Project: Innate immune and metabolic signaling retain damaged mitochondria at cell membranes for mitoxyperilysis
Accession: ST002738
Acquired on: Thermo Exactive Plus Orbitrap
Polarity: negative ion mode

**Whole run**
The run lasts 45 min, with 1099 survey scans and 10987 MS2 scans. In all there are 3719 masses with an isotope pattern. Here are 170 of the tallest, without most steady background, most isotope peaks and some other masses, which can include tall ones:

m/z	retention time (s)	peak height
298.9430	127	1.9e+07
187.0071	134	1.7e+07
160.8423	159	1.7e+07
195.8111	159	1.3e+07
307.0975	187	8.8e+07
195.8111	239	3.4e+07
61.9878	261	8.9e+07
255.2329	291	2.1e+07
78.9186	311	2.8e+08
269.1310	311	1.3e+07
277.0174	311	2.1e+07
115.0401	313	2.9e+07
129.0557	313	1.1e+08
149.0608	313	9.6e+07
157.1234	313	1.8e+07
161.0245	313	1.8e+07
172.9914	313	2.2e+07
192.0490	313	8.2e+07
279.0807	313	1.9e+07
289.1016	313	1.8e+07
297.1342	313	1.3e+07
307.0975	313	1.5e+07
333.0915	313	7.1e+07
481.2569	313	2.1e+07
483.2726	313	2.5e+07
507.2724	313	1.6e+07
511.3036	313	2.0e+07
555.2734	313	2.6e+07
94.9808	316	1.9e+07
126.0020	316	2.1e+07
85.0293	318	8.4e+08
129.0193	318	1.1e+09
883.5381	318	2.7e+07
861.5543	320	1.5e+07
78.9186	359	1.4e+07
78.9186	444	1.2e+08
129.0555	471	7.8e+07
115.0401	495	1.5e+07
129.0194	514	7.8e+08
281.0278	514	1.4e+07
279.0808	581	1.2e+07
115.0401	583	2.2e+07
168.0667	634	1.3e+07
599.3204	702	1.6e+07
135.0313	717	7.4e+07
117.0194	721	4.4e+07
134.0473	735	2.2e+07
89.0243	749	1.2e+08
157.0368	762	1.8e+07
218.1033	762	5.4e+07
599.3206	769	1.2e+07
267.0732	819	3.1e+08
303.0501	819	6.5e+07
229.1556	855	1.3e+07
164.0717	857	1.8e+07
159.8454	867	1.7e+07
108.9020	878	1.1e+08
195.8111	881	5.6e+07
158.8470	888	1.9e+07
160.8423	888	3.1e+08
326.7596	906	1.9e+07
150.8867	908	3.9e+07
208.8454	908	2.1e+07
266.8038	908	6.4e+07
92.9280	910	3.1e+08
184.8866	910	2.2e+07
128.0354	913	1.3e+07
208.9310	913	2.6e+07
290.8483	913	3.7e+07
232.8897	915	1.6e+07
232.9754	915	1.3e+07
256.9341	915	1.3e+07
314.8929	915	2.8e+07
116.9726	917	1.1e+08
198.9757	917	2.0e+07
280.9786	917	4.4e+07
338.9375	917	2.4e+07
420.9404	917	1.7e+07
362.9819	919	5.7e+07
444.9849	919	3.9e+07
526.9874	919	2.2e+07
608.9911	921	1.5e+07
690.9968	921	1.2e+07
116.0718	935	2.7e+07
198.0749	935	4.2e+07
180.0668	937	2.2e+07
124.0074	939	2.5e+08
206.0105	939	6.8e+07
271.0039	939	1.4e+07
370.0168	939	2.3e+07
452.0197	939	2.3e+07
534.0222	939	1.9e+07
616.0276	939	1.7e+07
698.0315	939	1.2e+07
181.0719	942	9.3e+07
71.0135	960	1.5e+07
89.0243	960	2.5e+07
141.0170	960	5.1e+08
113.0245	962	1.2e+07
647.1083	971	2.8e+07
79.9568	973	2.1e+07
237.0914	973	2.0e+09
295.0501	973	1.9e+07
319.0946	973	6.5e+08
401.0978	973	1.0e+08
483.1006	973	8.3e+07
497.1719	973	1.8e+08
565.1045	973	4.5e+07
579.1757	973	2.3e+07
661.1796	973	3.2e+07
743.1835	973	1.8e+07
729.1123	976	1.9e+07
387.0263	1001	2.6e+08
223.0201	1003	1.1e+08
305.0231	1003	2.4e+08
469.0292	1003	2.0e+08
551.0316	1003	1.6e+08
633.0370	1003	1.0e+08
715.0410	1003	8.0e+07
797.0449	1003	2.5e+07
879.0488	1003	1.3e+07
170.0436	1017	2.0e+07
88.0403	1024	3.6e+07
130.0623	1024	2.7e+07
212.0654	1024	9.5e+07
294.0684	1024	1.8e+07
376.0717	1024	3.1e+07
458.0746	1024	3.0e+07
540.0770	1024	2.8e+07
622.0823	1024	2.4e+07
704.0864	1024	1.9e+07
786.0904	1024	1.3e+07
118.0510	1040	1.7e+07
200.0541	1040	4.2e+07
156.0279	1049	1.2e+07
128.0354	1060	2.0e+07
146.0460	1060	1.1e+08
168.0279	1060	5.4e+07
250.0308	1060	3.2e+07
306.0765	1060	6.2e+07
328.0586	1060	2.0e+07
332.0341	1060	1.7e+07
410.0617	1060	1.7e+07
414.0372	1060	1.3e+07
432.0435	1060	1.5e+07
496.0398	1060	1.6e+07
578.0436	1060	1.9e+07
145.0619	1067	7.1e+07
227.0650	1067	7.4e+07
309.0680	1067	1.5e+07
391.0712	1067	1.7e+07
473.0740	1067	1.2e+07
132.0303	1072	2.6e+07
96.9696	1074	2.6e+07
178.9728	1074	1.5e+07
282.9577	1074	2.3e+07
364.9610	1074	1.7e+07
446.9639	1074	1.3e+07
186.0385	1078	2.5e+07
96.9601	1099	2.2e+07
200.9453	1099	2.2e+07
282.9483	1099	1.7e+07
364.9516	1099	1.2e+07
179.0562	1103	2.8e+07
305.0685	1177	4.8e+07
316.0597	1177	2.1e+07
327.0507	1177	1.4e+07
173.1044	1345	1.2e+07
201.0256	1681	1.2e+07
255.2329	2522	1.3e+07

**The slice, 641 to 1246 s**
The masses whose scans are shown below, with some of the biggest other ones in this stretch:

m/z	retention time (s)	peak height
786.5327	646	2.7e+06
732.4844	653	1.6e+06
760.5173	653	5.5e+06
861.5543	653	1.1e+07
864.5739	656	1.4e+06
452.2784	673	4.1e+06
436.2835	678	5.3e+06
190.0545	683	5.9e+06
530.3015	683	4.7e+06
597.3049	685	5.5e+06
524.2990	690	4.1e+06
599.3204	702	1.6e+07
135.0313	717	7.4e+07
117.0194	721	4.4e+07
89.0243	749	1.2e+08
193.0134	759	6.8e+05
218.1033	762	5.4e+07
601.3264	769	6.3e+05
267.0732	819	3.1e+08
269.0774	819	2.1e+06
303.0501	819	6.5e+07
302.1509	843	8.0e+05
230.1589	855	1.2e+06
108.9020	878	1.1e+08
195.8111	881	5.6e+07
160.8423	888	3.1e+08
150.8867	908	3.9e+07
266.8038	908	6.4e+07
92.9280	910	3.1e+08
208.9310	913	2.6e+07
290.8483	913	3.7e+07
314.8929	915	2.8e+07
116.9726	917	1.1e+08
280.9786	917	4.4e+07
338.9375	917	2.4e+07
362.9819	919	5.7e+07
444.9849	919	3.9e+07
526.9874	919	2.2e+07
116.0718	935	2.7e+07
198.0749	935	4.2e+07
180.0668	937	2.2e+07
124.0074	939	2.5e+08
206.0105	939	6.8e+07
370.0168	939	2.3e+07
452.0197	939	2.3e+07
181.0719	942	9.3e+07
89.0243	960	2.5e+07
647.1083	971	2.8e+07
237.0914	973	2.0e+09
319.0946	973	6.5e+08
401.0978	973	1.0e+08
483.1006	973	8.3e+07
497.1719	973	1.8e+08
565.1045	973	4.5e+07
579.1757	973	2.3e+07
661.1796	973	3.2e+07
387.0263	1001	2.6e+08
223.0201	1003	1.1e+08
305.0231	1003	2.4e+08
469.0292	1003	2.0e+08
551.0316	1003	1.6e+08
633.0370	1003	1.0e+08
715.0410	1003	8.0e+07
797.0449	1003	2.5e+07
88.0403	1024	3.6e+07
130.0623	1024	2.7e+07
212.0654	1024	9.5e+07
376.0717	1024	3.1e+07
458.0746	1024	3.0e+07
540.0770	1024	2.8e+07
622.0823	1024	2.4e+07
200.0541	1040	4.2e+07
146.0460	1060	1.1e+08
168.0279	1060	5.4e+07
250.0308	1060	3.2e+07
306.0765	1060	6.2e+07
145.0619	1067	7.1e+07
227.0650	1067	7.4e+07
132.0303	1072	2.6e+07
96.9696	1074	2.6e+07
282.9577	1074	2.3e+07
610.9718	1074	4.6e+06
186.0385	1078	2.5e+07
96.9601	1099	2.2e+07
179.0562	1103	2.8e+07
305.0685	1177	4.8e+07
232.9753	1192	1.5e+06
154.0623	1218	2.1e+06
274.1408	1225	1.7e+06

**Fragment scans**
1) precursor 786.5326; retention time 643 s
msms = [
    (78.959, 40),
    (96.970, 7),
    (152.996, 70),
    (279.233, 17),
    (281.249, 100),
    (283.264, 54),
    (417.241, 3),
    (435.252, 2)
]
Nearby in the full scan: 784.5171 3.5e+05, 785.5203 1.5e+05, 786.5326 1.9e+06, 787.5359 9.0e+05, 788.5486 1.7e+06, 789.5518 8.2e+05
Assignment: Ion C42H77NO10P-, likely [M-H]- of C42H78NO10P; structure open. Likely class: Glycerophospholipids.
Peak formulas, by exact mass: m/z 78.959 O3P-; m/z 96.970 H2O4P-; m/z 152.996 C3H6O5P-; m/z 279.233 C18H31O2-; m/z 281.249 C18H33O2-; m/z 283.264 C18H35O2-

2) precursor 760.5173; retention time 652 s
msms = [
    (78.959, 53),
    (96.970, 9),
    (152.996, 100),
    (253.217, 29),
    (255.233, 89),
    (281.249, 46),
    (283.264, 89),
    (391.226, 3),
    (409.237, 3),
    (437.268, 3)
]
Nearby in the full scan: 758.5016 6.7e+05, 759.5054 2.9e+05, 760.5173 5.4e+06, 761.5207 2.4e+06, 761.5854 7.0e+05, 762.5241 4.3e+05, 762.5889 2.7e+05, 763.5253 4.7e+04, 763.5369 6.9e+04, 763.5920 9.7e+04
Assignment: Ion C40H75NO10P-, likely [M-H]- of C40H76NO10P; structure open.
Peak formulas, by exact mass: m/z 78.959 O3P-; m/z 96.970 H2O4P-; m/z 152.996 C3H6O5P-; m/z 253.217 C16H29O2-; m/z 255.233 C16H31O2-; m/z 281.249 C18H33O2-; m/z 283.264 C18H35O2-

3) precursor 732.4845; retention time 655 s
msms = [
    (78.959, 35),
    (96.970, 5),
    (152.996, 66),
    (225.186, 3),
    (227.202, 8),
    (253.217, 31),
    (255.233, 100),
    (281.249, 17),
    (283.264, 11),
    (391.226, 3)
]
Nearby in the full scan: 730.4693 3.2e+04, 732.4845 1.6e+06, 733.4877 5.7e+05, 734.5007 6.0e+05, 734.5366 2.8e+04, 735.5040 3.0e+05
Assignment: Ion C38H71NO10P-, likely [M-H]- of C38H72NO10P; structure open. Likely class: Glycerophospholipids.
Peak formulas, by exact mass: m/z 78.959 O3P-; m/z 96.970 H2O4P-; m/z 152.996 C3H6O5P-; m/z 227.202 C14H27O2-; m/z 253.217 C16H29O2-; m/z 255.233 C16H31O2-; m/z 281.249 C18H33O2-; m/z 283.264 C18H35O2-

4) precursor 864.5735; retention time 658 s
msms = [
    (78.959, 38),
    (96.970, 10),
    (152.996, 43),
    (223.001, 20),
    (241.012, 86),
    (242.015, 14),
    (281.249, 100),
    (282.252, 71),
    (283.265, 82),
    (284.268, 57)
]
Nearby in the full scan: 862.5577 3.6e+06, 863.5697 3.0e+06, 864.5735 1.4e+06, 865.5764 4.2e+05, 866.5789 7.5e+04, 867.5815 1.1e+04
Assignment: Probably PI 36:1, C45H85O13P, as [M-H]-. What was isolated is the M+1 isotope of that ion.

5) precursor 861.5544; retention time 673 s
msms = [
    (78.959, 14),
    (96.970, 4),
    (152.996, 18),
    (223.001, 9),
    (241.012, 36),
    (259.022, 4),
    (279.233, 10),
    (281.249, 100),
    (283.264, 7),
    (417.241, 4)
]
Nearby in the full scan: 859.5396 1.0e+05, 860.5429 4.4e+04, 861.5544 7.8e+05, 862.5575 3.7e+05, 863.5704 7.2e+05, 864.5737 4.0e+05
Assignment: Level 3: PI 18:1_18:1 | C45H83O13P | [M-H]-. Chain lengths come from the fragments; sn-positions and double-bond positions are open.
Peak formulas, by exact mass: m/z 78.959 O3P-; m/z 96.970 H2O4P-; m/z 152.996 C3H6O5P-; m/z 223.001 C6H8O7P-; m/z 241.012 C6H10O8P-; m/z 279.233 C18H31O2-; m/z 281.249 C18H33O2-; m/z 283.264 C18H35O2-; m/z 417.241 C21H38O6P-

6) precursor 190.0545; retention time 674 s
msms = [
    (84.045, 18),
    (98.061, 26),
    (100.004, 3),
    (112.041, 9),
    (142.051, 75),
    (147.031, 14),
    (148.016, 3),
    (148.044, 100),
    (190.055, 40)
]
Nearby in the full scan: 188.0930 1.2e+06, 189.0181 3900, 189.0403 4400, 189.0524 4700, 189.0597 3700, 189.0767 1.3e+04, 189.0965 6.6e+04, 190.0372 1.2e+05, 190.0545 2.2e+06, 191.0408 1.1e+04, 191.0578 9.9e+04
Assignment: [M-H]-, C7H13NO3S, C(CC(N=C(C)O)C(=O)O)SC, N-acetyl-dl-methionine [level 2]. Belongs to Organic acids and derivatives > Carboxylic acids and derivatives.
Peak formulas, by exact mass: m/z 84.045 C4H6NO-; m/z 98.061 C5H8NO- (C2H4O2S lost); m/z 112.041 C5H6NO2- (C2H6OS lost); m/z 142.051 C6H8NO3- (CH4S lost); m/z 148.044 C5H10NO2S- (C2H2O lost); m/z 190.055 C7H12NO3S- precursor

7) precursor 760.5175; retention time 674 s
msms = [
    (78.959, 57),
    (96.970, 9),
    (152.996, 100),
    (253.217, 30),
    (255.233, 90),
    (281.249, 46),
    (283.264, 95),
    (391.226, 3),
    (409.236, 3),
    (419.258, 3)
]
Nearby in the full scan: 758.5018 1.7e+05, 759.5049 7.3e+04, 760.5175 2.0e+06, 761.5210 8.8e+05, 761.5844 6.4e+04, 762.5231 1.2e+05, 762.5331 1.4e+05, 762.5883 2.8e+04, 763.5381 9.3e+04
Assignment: Ion C40H75NO10P-, likely [M-H]- of C40H76NO10P; structure open. Likely class: Glycerophospholipids.
Peak formulas, by exact mass: m/z 78.959 O3P-; m/z 96.970 H2O4P-; m/z 152.996 C3H6O5P-; m/z 253.217 C16H29O2-; m/z 255.233 C16H31O2-; m/z 281.249 C18H33O2-; m/z 283.264 C18H35O2-

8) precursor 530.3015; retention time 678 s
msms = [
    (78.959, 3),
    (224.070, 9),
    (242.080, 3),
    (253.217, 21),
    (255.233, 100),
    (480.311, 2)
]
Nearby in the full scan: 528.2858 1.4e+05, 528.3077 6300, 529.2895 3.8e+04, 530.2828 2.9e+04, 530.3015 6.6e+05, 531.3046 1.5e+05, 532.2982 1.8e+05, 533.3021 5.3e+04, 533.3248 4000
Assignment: Composition C24H50ClNO7P-; not identified further. Likely class: Glycerophospholipids.
Peak formulas, by exact mass: m/z 253.217 C16H29O2-; m/z 255.233 C16H31O2-

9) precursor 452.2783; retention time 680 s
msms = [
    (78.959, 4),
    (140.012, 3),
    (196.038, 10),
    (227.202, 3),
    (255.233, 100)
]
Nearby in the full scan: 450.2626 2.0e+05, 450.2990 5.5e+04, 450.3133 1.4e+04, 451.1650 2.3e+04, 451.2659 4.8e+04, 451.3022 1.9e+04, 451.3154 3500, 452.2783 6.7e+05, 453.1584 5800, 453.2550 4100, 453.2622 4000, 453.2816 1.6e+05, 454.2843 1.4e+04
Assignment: Lipid: LPE 16:0 (C21H44NO7P, [M-H]-).
Peak formulas, by exact mass: m/z 196.038 C5H11NO5P-; m/z 255.233 C16H31O2-

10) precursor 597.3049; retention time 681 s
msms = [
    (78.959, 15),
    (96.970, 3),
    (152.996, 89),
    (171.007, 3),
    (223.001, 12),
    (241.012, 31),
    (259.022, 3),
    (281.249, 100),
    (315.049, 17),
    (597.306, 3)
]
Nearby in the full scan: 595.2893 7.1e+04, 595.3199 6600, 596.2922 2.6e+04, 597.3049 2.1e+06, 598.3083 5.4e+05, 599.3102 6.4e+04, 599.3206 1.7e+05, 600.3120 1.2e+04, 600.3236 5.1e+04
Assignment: Lipid: LPI 18:1 (C27H51O12P, [M-H]-). Double-bond position and branching are not determined.
Peak formulas, by exact mass: m/z 78.959 O3P-; m/z 152.996 C3H6O5P-; m/z 223.001 C6H8O7P-; m/z 241.012 C6H10O8P-; m/z 281.249 C18H33O2-; m/z 315.049 C9H16O10P-; m/z 597.306 C27H50O12P- precursor

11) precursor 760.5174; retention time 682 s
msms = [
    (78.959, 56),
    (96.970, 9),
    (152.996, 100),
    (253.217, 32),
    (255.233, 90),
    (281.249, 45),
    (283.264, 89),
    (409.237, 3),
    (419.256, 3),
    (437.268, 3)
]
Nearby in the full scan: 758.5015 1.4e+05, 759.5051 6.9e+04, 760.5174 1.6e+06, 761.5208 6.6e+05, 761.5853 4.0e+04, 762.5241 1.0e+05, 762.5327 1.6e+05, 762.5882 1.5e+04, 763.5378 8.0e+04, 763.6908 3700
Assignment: Ion C40H75NO10P-, likely [M-H]- of C40H76NO10P; structure open. Likely class: Glycerophospholipids.
Peak formulas, by exact mass: m/z 78.959 O3P-; m/z 96.970 H2O4P-; m/z 152.996 C3H6O5P-; m/z 253.217 C16H29O2-; m/z 255.233 C16H31O2-; m/z 281.249 C18H33O2-; m/z 283.264 C18H35O2-

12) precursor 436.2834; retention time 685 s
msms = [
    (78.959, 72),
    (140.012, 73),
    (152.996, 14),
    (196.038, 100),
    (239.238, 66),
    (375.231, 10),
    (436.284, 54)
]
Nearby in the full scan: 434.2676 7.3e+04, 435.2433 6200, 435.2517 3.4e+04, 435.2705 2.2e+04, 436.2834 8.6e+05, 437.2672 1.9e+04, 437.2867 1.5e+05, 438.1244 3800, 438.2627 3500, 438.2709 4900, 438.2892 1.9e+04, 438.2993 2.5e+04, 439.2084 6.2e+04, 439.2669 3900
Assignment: Composition C21H43NO6P-; not identified further. Likely class: Glycerophospholipids.
Peak formulas, by exact mass: m/z 78.959 O3P-; m/z 140.012 C2H7NO4P-; m/z 152.996 C3H6O5P-; m/z 196.038 C5H11NO5P-; m/z 239.238 C16H31O-; m/z 375.231 C19H36O5P- (C2H7NO lost); m/z 436.284 C21H43NO6P- precursor

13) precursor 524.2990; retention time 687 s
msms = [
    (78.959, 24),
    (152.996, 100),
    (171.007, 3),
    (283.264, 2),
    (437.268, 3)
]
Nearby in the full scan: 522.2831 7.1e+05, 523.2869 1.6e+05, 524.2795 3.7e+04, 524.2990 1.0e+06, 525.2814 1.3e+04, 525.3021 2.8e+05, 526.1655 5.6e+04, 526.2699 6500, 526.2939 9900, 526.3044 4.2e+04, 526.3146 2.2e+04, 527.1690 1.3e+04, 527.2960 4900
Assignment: [M-H]- of LPS 18:0, C24H48NO9P; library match, given at the level the spectrum supports. Branching and the place of the chain on the backbone are not determined. Class: lysophosphatidylserine.
Peak formulas, by exact mass: m/z 78.959 O3P-; m/z 152.996 C3H6O5P-; m/z 171.007 C3H8O6P-; m/z 283.264 C18H35O2-; m/z 437.268 C21H42O7P- (C3H5NO2 lost)

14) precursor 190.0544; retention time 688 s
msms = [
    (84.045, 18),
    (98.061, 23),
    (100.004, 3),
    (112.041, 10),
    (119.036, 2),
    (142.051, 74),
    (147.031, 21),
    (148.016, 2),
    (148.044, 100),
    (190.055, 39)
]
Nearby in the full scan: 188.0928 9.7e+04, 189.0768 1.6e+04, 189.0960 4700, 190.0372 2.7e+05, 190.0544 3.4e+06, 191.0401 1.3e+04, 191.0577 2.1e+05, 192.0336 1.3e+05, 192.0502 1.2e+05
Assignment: Neutral formula C7H13NO3S ([M-H]-); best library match N-acetyl-dl-methionine, SMILES CSCCC(N=C(C)O)C(=O)O.
Peak formulas, by exact mass: m/z 84.045 C4H6NO-; m/z 98.061 C5H8NO- (C2H4O2S lost); m/z 112.041 C5H6NO2- (C2H6OS lost); m/z 142.051 C6H8NO3- (CH4S lost); m/z 148.044 C5H10NO2S- (C2H2O lost); m/z 190.055 C7H12NO3S- precursor

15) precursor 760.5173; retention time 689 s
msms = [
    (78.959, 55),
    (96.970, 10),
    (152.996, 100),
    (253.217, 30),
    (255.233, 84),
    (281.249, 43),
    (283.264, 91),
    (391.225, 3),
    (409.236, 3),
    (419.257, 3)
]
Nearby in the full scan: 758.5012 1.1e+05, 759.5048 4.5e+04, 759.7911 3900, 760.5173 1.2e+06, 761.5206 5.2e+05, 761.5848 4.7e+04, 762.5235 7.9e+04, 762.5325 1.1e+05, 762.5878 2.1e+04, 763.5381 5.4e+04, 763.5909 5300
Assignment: Ion C40H75NO10P-, likely [M-H]- of C40H76NO10P; structure open. Likely class: Glycerophospholipids.
Peak formulas, by exact mass: m/z 78.959 O3P-; m/z 96.970 H2O4P-; m/z 152.996 C3H6O5P-; m/z 253.217 C16H29O2-; m/z 255.233 C16H31O2-; m/z 281.249 C18H33O2-; m/z 283.264 C18H35O2-

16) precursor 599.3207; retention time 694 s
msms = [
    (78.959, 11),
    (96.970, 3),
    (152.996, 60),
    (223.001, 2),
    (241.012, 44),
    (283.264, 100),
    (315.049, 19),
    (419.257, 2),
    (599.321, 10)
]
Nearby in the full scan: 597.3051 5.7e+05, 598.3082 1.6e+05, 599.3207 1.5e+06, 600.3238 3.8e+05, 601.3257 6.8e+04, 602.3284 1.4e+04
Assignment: lysophosphatidylinositol; LPI 18:0; C27H53O12P; [M-H]-. The spectrum gives chain length, not branching or attachment site.
Peak formulas, by exact mass: m/z 78.959 O3P-; m/z 152.996 C3H6O5P-; m/z 241.012 C6H10O8P-; m/z 283.264 C18H35O2-; m/z 315.049 C9H16O10P-; m/z 599.321 C27H52O12P- precursor

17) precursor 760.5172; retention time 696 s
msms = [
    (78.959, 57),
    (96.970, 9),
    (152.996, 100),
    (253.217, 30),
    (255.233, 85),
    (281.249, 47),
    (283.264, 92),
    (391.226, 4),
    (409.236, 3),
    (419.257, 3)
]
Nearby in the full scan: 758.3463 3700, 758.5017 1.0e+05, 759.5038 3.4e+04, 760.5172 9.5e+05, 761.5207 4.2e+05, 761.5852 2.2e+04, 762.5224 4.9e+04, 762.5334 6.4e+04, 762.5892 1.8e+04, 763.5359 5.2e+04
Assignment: Ion C40H75NO10P-, likely [M-H]- of C40H76NO10P; structure open. Likely class: Glycerophospholipids.
Peak formulas, by exact mass: m/z 78.959 O3P-; m/z 96.970 H2O4P-; m/z 152.996 C3H6O5P-; m/z 253.217 C16H29O2-; m/z 255.233 C16H31O2-; m/z 281.249 C18H33O2-; m/z 283.264 C18H35O2-

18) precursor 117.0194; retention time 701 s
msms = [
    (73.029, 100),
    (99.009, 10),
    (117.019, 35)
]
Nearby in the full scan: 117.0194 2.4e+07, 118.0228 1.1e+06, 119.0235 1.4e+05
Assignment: Ion C4H5O4-, likely [M-H]- of C4H6O4; structure open.
Structure candidates for C4H6O4 [M-H]-, most likely first: Succinic acid, O=C(O)CCC(=O)O: 48%; something else: 52%
Peak formulas, by exact mass: m/z 73.029 C3H5O2- (CO2 lost); m/z 99.009 C4H3O3- (H2O lost); m/z 117.019 C4H5O4- precursor

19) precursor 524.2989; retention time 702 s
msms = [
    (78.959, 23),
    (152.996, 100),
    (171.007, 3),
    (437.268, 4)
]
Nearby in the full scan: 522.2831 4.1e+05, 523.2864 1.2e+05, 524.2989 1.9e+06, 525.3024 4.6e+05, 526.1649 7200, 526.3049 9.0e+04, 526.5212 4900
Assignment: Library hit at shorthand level: LPS 18:0 | C24H48NO9P | [M-H]-.
Peak formulas, by exact mass: m/z 78.959 O3P-; m/z 152.996 C3H6O5P-; m/z 171.007 C3H8O6P-; m/z 437.268 C21H42O7P- (C3H5NO2 lost)

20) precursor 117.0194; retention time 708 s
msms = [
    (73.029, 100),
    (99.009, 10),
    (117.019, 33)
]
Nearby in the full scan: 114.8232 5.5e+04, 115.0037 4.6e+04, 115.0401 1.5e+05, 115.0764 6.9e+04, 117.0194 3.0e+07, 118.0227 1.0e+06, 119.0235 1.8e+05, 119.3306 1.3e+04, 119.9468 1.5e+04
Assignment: Ion C4H5O4-, likely [M-H]- of C4H6O4; structure open.
Structure candidates for C4H6O4 [M-H]-, most likely first: Succinic acid, O=C(O)CCC(=O)O: 48%; something else: 52%
Peak formulas, by exact mass: m/z 73.029 C3H5O2- (CO2 lost); m/z 99.009 C4H3O3- (H2O lost); m/z 117.019 C4H5O4- precursor

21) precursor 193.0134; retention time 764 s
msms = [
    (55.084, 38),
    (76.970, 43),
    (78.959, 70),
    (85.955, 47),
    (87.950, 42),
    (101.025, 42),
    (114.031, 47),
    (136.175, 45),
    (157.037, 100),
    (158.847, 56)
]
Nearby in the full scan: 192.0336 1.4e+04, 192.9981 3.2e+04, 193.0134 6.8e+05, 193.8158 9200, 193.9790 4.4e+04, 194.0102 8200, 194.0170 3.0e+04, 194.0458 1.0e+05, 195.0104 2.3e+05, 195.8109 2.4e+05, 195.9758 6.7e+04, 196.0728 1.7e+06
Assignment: Best ion formula, uncertain: C4H6ClN4O3-.

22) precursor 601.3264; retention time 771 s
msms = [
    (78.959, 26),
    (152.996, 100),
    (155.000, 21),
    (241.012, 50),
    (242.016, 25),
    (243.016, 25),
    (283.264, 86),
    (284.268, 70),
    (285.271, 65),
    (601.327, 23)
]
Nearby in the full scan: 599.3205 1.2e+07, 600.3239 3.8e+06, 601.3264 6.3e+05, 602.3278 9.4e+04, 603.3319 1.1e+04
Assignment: Tentatively the lipid LPI 18:0 (C27H53O12P, [M-H]-). What was isolated is the M+2 isotope of that ion.

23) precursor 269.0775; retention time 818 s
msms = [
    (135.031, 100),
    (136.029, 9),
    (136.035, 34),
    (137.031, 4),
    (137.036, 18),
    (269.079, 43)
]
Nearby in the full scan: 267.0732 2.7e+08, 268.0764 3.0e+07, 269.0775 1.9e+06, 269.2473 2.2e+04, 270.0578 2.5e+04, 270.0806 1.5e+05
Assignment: Precursor loses C5H8O4 to 137.036. Small ions: 135.031 C5H3N4O-. Formula: undetermined. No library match.

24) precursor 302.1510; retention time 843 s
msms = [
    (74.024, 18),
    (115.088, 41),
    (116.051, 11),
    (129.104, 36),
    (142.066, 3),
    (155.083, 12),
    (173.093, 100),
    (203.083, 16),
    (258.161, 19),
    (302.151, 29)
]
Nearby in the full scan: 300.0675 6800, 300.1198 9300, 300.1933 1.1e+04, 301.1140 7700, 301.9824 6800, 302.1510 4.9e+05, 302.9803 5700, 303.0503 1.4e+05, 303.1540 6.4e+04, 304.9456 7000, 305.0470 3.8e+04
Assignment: [M-H]- of C16H21N3O3; probably Val-trp, CC(C)C(N)C(=O)NC(Cc1c[nH]c2ccccc12)C(=O)O or a near isomer. Likely class: Carboxylic acids and derivatives.
Peak formulas, by exact mass: m/z 74.024 C2H4NO2-; m/z 115.088 C5H11N2O-; m/z 116.051 C8H6N-; m/z 129.104 C6H13N2O-; m/z 155.083 C7H11N2O2-; m/z 173.093 C7H13N2O3-; m/z 203.083 C11H11N2O2- (C5H9NO lost); m/z 258.161 C15H20N3O- (CO2 lost); m/z 302.151 C16H20N3O3- precursor

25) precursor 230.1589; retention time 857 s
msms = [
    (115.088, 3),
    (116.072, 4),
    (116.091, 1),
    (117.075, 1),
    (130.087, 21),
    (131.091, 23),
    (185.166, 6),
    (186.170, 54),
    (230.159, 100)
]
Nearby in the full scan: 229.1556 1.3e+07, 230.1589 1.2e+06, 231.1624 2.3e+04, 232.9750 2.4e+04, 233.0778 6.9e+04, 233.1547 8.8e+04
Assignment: Precursor loses CO2 to 186.170. Formula: undetermined. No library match.

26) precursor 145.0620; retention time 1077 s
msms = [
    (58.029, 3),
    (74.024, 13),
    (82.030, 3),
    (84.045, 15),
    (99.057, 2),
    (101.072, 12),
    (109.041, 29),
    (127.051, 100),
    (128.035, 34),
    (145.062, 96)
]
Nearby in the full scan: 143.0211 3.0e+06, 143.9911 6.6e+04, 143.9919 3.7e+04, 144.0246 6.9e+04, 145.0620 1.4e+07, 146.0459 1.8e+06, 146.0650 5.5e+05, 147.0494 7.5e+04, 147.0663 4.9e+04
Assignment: Putatively Glutamine (C5H10N2O3, [M-H]-): NC(=O)CCC(N)C(=O)O Ambiguous: Ala-gly (CC(N)C(=O)NCC(=O)O) fits too. (Organic acids and derivatives / Carboxylic acids and derivatives).
Peak formulas, by exact mass: m/z 74.024 C2H4NO2- (C3H5NO lost); m/z 84.045 C4H6NO- (CH3NO2 lost); m/z 101.072 C4H9N2O- (CO2 lost); m/z 109.041 C5H5N2O- (2 H2O lost); m/z 127.051 C5H7N2O2- (H2O lost); m/z 128.035 C5H6NO3- (NH3 lost); m/z 145.062 C5H9N2O3- precursor

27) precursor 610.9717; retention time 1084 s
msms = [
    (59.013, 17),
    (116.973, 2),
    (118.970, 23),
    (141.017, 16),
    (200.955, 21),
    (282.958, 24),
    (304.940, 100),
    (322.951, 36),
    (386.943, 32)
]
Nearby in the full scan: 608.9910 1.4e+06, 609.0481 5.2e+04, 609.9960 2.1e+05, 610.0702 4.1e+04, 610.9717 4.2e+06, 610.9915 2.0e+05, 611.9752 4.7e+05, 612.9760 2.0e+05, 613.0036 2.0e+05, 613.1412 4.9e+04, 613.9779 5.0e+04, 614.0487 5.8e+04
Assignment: Reads as inorganic or metal-containing ion.

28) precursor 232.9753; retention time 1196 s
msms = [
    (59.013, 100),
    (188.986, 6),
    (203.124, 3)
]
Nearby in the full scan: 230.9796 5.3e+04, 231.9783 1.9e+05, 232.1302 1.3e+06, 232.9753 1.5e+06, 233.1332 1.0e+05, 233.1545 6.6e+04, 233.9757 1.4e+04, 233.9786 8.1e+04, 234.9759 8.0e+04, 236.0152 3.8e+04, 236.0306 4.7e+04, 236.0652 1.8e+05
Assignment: Small ions: 59.013 C2H3O2-. Formula candidates: C7H5O7S-, score 0.39. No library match.

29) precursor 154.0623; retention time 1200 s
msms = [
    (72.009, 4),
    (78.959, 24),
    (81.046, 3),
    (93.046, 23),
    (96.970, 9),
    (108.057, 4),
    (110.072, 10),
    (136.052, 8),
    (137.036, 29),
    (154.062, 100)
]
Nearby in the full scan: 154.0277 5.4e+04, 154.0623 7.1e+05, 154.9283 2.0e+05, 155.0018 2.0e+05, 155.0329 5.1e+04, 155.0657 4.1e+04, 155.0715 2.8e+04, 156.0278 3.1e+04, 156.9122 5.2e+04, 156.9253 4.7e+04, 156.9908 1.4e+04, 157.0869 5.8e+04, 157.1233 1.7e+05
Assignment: Composition C6H8N3O2-; not identified further. Likely class: Carboxylic acids and derivatives.
Peak formulas, by exact mass: m/z 72.009 C2H2NO2- (C4H6N2 lost); m/z 81.046 C4H5N2- (C2H3NO2 lost); m/z 93.046 C5H5N2- (CH3NO2 lost); m/z 108.057 C5H6N3- (CH2O2 lost); m/z 110.072 C5H8N3- (CO2 lost); m/z 136.052 C6H6N3O- (H2O lost); m/z 137.036 C6H5N2O2- (NH3 lost); m/z 154.062 C6H8N3O2- precursor

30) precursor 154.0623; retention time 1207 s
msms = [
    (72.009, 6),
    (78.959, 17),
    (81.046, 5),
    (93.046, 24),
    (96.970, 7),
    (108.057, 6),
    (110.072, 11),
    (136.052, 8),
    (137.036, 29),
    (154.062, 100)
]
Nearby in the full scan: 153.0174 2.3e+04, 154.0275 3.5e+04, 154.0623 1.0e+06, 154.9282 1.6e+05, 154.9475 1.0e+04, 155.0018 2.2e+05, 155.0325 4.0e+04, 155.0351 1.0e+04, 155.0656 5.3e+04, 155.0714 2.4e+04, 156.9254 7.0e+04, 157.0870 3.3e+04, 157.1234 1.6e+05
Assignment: Composition C6H8N3O2-; not identified further. Likely class: Carboxylic acids and derivatives.
Peak formulas, by exact mass: m/z 72.009 C2H2NO2- (C4H6N2 lost); m/z 81.046 C4H5N2- (C2H3NO2 lost); m/z 93.046 C5H5N2- (CH3NO2 lost); m/z 108.057 C5H6N3- (CH2O2 lost); m/z 110.072 C5H8N3- (CO2 lost); m/z 136.052 C6H6N3O- (H2O lost); m/z 137.036 C6H5N2O2- (NH3 lost); m/z 154.062 C6H8N3O2- precursor

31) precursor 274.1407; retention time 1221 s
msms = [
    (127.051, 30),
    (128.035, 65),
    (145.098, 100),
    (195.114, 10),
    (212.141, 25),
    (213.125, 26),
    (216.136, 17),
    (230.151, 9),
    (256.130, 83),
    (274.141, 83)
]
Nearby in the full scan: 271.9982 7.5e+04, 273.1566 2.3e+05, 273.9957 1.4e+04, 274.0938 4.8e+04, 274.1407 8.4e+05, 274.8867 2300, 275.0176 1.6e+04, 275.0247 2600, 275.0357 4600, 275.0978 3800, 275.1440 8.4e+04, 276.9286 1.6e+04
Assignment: Composition C11H20N3O5-; not identified further. Likely class: Carboxylic acids and derivatives.
Peak formulas, by exact mass: m/z 127.051 C5H7N2O2-; m/z 128.035 C5H6NO3-; m/z 145.098 C6H13N2O2-; m/z 195.114 C10H15N2O2- (CH5NO3 lost); m/z 212.141 C10H18N3O2- (CH2O3 lost); m/z 213.125 C10H17N2O3- (CH3NO2 lost); m/z 216.136 C9H18N3O3- (C2H2O2 lost); m/z 230.151 C10H20N3O3- (CO2 lost); m/z 256.130 C11H18N3O4- (H2O lost); m/z 274.141 C11H20N3O5- precursor

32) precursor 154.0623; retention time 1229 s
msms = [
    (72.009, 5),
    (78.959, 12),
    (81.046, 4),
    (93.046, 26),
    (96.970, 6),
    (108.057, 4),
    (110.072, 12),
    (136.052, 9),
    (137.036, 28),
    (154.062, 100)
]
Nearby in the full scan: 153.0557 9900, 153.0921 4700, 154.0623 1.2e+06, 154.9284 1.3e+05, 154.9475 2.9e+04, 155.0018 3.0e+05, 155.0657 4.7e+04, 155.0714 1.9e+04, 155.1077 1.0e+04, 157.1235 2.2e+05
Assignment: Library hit: histidine; C6H9N3O2; [M-H]-; NC(Cc1cnc[nH]1)C(=O)O.
Peak formulas, by exact mass: m/z 72.009 C2H2NO2- (C4H6N2 lost); m/z 81.046 C4H5N2- (piece *Cc1cnc[nH]1); m/z 93.046 C5H5N2- (CH3NO2 lost); m/z 108.057 C5H6N3- (CH2O2 lost); m/z 110.072 C5H8N3- (CO2 lost); m/z 136.052 C6H6N3O- (H2O lost); m/z 137.036 C6H5N2O2- (NH3 lost); m/z 154.062 C6H8N3O2- precursor

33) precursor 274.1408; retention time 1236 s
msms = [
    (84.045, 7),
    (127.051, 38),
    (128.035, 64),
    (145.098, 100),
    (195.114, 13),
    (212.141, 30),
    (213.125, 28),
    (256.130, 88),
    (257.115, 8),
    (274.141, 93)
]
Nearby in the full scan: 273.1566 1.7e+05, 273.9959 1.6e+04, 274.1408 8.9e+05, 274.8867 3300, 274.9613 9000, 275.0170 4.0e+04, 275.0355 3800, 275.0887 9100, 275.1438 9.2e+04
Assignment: Composition C11H20N3O5-; not identified further. Likely class: Carboxylic acids and derivatives.
Peak formulas, by exact mass: m/z 84.045 C4H6NO-; m/z 127.051 C5H7N2O2-; m/z 128.035 C5H6NO3-; m/z 145.098 C6H13N2O2-; m/z 195.114 C10H15N2O2- (CH5NO3 lost); m/z 212.141 C10H18N3O2- (CH2O3 lost); m/z 213.125 C10H17N2O3- (CH3NO2 lost); m/z 256.130 C11H18N3O4- (H2O lost); m/z 257.115 C11H17N2O5- (NH3 lost); m/z 274.141 C11H20N3O5- precursor

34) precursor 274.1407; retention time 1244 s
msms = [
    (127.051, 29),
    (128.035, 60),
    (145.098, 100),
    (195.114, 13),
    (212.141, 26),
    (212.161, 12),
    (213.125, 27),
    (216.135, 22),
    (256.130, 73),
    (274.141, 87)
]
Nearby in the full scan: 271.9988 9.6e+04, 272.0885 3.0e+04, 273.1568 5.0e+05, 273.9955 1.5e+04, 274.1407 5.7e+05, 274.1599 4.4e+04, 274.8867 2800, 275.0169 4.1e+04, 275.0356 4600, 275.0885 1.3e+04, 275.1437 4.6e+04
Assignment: Composition C11H20N3O5-; not identified further.
Peak formulas, by exact mass: m/z 127.051 C5H7N2O2-; m/z 128.035 C5H6NO3-; m/z 145.098 C6H13N2O2-; m/z 195.114 C10H15N2O2- (CH5NO3 lost); m/z 212.141 C10H18N3O2- (CH2O3 lost); m/z 213.125 C10H17N2O3- (CH3NO2 lost); m/z 216.135 C9H18N3O3- (C2H2O2 lost); m/z 256.130 C11H18N3O4- (H2O lost); m/z 274.141 C11H20N3O5- precursor

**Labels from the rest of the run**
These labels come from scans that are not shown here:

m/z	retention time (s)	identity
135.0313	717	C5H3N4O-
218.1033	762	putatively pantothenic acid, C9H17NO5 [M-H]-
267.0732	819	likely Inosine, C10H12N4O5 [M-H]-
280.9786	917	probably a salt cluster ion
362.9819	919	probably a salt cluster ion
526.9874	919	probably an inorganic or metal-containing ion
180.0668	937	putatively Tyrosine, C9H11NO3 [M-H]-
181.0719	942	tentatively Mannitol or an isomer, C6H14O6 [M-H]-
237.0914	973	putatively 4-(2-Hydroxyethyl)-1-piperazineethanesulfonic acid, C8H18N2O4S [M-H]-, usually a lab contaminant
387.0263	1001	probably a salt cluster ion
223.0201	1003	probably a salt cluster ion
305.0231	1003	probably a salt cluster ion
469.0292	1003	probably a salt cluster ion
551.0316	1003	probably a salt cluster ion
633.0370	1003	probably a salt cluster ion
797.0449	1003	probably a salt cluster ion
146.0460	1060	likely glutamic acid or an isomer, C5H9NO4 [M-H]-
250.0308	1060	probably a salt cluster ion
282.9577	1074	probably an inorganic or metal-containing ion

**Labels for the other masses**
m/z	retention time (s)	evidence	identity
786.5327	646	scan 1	probably C42H78NO10P [M-H]-
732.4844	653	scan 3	probably C38H72NO10P [M-H]-
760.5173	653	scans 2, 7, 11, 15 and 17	probably C40H76NO10P [M-H]-
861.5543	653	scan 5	PI 18:1_18:1, C45H83O13P [M-H]-
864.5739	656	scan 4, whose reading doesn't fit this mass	unlabelled
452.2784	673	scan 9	LPE 16:0, C21H44NO7P [M-H]-
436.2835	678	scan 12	C21H43NO6P-
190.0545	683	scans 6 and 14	putatively N-acetyl-dl-methionine, C7H13NO3S [M-H]-
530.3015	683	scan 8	C24H50ClNO7P-
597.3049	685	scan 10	LPI 18:1, C27H51O12P [M-H]-
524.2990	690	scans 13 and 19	putatively LPS 18:0, C24H48NO9P [M-H]-
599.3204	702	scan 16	LPI 18:0, C27H53O12P [M-H]-
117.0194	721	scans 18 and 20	probably C4H6O4 [M-H]-
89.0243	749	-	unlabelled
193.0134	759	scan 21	tentatively C4H6ClN4O3-
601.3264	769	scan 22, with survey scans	probably an isotope peak of 599.3206
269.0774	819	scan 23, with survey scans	probably an isotope peak of 267.0732
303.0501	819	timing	probably [M+Cl]- of the molecule that gives 267.0732 (likely Inosine)
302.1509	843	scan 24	likely Val-trp or an isomer, C16H21N3O3 [M-H]-
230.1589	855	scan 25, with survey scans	probably an isotope peak of 229.1556
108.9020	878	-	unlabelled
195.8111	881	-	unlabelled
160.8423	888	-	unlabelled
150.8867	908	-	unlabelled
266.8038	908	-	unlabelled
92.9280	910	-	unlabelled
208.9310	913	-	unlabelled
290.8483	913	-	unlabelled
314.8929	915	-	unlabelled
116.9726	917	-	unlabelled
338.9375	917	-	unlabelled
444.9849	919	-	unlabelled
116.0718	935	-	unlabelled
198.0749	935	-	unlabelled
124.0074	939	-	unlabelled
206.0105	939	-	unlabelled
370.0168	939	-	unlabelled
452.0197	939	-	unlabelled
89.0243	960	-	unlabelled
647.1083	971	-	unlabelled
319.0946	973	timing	probably [M-H+CH3COONa]- of the molecule that gives 237.0914 (C8H18N2O4S), usually a lab contaminant
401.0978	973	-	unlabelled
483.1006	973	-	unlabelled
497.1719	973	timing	probably [2M+Na-2H]- of the molecule that gives 237.0914 (C8H18N2O4S), usually a lab contaminant
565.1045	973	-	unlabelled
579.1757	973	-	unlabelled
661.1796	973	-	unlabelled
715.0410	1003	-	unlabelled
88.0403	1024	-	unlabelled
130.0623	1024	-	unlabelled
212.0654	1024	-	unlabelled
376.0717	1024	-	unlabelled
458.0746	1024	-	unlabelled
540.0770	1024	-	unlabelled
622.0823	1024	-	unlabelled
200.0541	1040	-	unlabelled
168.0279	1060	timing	probably [M+Na-2H]- of the molecule that gives 146.0460 (likely glutamic acid or an isomer)
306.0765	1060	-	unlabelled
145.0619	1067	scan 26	putatively Glutamine or an isomer, C5H10N2O3 [M-H]-
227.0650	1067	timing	probably [M-H+CH3COONa]- of the molecule that gives 145.0619 (putatively Glutamine or an isomer)
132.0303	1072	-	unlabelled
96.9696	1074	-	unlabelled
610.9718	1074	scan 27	probably an inorganic or metal-containing ion
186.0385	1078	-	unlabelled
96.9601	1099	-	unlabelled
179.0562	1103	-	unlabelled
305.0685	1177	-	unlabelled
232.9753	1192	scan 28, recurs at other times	unlabelled (perhaps background, or a peak's tail)
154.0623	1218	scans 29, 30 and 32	putatively histidine, C6H9N3O2 [M-H]-
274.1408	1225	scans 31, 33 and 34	C11H20N3O5-

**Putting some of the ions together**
- At 819 s, 2 masses probably come from one molecule, likely Inosine (C10H12N4O5): 267.0732 [M-H]- and 303.0501 [M+Cl]-.
- At 973 s, 3 masses probably come from one molecule, putatively 4-(2-Hydroxyethyl)-1-piperazineethanesulfonic acid (C8H18N2O4S), usually a lab contaminant: 237.0914 [M-H]-, 319.0946 [M-H+CH3COONa]- and 497.1719 [2M+Na-2H]-.
- At 1060 s, 2 masses probably come from one molecule, likely glutamic acid or an isomer (C5H9NO4): 146.0460 [M-H]- and 168.0279 [M+Na-2H]-.
- At 1067 s, 2 masses probably come from one molecule, putatively Glutamine or an isomer (C5H10N2O3): 145.0619 [M-H]- and 227.0650 [M-H+CH3COONa]-.